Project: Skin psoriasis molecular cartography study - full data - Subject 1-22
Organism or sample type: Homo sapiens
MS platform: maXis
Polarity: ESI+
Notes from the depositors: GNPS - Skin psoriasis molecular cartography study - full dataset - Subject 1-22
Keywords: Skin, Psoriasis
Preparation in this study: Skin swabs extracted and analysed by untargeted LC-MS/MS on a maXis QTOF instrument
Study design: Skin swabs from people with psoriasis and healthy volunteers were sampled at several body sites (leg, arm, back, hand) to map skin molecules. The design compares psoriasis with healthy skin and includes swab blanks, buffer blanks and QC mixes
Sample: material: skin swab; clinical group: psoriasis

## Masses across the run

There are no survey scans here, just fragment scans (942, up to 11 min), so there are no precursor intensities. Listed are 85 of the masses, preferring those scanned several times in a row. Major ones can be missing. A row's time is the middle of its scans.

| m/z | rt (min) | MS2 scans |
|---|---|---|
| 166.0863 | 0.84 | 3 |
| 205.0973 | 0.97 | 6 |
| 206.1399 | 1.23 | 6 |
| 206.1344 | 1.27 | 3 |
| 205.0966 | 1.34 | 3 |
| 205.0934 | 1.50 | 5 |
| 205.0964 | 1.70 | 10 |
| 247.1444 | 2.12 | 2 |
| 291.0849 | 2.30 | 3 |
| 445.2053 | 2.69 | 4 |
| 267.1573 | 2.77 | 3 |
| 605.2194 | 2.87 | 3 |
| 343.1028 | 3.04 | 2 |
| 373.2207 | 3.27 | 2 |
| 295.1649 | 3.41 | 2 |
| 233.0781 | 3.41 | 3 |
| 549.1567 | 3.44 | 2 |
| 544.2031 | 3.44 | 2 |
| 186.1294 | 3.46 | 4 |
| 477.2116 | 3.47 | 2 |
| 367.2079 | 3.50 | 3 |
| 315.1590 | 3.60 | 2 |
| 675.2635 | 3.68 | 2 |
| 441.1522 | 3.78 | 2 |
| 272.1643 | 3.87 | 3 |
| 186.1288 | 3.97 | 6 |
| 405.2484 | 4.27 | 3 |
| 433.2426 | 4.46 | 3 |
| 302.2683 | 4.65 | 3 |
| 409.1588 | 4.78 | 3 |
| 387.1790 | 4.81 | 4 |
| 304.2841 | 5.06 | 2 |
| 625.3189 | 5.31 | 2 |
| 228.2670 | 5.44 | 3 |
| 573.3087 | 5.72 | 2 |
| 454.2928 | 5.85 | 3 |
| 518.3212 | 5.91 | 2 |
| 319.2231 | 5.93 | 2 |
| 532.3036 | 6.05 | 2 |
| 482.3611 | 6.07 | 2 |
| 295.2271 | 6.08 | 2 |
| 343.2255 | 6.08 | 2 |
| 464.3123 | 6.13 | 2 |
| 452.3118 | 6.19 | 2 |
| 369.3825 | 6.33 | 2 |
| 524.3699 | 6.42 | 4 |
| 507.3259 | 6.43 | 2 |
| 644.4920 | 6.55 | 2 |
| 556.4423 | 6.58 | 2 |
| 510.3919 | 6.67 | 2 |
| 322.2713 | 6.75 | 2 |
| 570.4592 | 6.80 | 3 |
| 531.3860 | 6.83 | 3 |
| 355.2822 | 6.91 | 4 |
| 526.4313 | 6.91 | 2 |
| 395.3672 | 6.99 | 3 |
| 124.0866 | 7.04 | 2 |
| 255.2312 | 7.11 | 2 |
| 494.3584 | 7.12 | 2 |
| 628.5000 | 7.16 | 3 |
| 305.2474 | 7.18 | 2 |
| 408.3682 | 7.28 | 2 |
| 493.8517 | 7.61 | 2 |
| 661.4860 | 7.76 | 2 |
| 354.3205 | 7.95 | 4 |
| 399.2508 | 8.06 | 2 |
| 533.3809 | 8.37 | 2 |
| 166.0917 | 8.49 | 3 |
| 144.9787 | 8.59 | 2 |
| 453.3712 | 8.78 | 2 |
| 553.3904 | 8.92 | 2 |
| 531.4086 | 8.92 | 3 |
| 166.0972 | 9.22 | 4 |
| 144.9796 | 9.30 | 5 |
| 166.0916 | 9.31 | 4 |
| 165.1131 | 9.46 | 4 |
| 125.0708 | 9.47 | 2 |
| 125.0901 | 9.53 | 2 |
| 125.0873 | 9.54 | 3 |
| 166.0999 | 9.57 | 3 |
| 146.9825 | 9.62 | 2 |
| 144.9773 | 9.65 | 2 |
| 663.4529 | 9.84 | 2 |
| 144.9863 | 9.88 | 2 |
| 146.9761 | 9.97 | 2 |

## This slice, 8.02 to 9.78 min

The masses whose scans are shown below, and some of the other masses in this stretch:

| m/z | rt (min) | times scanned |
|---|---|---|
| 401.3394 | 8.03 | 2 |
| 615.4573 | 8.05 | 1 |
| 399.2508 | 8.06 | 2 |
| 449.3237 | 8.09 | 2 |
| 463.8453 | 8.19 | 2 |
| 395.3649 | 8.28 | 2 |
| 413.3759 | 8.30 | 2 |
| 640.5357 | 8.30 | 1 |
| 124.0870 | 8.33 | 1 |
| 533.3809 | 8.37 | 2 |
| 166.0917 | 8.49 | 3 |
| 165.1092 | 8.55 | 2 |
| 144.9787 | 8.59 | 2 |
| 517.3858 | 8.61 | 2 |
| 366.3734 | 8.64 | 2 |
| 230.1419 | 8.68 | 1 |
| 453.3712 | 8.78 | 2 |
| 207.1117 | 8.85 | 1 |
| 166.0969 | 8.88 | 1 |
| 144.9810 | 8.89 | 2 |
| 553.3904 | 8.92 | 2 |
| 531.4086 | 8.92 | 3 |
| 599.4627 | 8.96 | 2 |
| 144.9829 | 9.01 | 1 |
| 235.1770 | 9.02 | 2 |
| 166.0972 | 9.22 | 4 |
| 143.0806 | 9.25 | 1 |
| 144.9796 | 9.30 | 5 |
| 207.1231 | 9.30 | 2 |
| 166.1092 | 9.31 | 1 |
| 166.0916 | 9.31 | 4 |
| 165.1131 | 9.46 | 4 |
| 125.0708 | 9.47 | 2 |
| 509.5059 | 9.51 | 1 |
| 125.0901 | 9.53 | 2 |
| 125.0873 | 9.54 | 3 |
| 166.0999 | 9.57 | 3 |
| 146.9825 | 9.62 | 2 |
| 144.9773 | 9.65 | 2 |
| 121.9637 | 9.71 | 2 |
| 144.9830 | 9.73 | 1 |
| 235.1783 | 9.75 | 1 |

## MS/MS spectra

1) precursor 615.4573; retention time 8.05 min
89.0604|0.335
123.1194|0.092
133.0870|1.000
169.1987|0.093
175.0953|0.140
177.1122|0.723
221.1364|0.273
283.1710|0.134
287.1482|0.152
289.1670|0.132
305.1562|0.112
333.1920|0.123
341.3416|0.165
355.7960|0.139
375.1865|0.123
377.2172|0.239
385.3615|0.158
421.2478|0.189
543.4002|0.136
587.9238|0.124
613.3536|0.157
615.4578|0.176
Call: Formula candidates: C33H63N2O8+, score 0.08. Low-mass fragments fit 89.0604 C4H9O2+. Commonly read as 89.0604 (polyethylene glycol unit), though other structures fit.

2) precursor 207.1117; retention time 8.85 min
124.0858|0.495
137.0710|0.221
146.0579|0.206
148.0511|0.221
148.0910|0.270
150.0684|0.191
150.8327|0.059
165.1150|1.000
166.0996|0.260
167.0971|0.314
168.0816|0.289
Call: Best ion formula, uncertain: C11H15N2O2+.

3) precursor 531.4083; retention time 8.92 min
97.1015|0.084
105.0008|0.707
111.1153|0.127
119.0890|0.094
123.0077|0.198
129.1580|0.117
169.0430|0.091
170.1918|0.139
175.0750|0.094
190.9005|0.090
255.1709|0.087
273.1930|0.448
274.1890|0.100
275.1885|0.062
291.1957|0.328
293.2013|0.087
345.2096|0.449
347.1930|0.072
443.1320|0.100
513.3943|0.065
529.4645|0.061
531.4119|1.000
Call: C30H59O5S+; most likely C30H58O5S as [M+H]+. No structure assigned. Likely class: Carboxylic acids and derivatives.
Possible structures for C30H58O5S [M+H]+ (probability):
- 0.20 Didodecyl 3,3'-sulphinylbispropionate, CCCCCCCCCCCCOC(=O)CC[S+]([O-])CCC(=O)OCCCCCCCCCCCC
- 0.16 CCCCCCCCCCCCOC(=O)CCSCCC(=O)OCCCCCCC(O)CCCCC
- 0.64 not listed

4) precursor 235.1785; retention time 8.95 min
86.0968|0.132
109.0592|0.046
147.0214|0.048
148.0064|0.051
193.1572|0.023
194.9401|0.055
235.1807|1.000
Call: Best ion formula, uncertain: C14H23N2O+. A better scan would help confirm this.

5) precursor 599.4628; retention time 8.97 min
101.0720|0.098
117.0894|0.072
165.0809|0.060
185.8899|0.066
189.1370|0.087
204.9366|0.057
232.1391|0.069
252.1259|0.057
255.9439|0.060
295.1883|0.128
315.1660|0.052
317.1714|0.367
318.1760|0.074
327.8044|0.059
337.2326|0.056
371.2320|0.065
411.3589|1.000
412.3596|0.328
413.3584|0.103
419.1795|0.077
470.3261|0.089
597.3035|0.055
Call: Best ion formula, uncertain: C38H63O5+. A better scan would help confirm this.
Possible structures for C38H62O5 [M+H]+ (probability):
- 0.10 CCC(CCC(C)C1CCC2C3C(=O)C=C4CC(OC(=O)CCCCCCCC(=O)O)CCC4(C)C3CCC12C)C(C)C (in silico)
- 0.90 not listed

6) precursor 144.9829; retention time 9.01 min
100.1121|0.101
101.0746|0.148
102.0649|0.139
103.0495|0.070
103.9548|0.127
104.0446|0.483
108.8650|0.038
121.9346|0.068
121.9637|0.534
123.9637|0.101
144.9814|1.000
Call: Unknown.

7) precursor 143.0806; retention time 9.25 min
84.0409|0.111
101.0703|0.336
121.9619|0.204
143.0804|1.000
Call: C6H11N2O2+; most likely C6H10N2O2 as [M+H]+. No structure assigned.

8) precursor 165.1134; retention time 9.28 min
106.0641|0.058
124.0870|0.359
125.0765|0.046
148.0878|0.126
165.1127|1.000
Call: Best ion formula, uncertain: C8H13N4+. A better scan would help confirm this.

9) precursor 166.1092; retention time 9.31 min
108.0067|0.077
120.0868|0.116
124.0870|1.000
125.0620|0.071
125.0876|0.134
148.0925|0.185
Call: Best ion formula, uncertain: C7H12N5+. A better scan would help confirm this.

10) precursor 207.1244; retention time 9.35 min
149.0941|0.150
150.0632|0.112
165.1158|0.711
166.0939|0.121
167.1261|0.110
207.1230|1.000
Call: Best ion formula, uncertain: C10H15N4O+. A better scan would help confirm this.

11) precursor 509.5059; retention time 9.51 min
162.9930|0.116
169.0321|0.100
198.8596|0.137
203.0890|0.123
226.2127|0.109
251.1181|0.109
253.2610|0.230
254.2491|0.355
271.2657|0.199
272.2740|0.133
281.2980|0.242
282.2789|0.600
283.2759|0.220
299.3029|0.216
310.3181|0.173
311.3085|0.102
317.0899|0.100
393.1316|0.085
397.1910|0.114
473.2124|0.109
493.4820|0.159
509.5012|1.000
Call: Best ion formula, uncertain: C32H65N2O2+. A better scan would help confirm this.

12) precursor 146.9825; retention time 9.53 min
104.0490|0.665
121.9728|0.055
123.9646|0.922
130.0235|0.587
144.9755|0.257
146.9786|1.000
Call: Likely inorganic or metal-containing ion. A better scan would help confirm this.

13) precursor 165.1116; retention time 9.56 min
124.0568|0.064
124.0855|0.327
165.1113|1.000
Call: Best ion formula, uncertain: C6H14N4Na+. A better scan would help confirm this.

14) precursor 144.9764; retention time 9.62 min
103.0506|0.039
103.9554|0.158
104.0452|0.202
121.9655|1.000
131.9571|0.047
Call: Likely inorganic or metal-containing ion.

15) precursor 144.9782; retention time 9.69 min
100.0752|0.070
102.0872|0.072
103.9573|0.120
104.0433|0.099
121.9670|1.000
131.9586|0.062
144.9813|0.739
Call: Likely inorganic or metal-containing ion. A better scan would help confirm this.

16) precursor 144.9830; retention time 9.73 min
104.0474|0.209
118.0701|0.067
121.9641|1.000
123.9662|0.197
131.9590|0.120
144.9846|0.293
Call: Best ion formula, uncertain: C5H2N2NaS+. A better scan would help confirm this. Some main peaks are unassigned, so the spectrum may be mixed.

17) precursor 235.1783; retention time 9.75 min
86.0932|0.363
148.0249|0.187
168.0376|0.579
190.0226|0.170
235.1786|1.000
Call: Best ion formula, uncertain: C14H23N2O+. A better scan would help confirm this. Some main peaks are unassigned, so the spectrum may be mixed.

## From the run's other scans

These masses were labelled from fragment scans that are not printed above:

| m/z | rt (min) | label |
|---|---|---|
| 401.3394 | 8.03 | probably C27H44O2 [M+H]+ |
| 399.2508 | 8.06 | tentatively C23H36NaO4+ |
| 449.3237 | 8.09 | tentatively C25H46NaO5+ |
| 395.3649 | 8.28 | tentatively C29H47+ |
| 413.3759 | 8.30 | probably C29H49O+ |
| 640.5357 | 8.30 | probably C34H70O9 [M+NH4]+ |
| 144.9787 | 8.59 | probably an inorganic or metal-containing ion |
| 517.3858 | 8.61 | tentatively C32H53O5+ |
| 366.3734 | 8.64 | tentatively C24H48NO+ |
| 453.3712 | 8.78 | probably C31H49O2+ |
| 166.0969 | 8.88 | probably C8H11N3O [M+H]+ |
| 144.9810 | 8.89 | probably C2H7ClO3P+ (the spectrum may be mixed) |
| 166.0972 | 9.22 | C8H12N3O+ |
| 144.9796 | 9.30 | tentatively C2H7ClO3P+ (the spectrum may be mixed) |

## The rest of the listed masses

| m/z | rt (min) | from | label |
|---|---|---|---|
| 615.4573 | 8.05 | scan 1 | no label |
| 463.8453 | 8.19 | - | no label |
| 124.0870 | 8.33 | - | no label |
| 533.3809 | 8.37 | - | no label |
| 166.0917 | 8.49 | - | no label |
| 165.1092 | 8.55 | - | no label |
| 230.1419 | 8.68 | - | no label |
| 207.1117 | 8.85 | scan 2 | tentatively C11H15N2O2+ |
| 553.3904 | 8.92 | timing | probably [M+Na]+ of the molecule that gives 531.4086 (C30H58O5S) |
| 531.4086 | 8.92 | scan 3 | probably C30H58O5S [M+H]+ |
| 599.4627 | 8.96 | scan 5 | tentatively C38H63O5+ |
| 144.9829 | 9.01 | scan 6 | no label |
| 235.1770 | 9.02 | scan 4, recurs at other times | tentatively C14H23N2O+ (perhaps background, or a peak's tail) |
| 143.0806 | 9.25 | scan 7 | probably C6H10N2O2 [M+H]+ |
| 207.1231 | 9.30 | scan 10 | tentatively C10H15N4O+ |
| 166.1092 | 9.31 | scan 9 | tentatively C7H12N5+ |
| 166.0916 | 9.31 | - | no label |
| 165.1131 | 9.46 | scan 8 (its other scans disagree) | tentatively C8H13N4+ |
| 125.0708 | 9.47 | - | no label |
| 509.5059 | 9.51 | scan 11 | tentatively C32H65N2O2+ |
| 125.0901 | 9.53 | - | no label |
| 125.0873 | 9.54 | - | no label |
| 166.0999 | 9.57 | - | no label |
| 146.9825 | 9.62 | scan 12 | probably an inorganic or metal-containing ion |
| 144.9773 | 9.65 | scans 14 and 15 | probably an inorganic or metal-containing ion |
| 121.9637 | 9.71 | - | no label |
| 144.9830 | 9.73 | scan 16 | tentatively C5H2N2NaS+ (the spectrum may be mixed) |
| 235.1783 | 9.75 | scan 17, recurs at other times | tentatively C14H23N2O+ (the spectrum may be mixed) (perhaps background, or a peak's tail) |

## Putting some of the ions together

- At 8.92 min, 2 masses probably come from one molecule, C30H58O5S: 531.4086 [M+H]+ and 553.3904 [M+Na]+.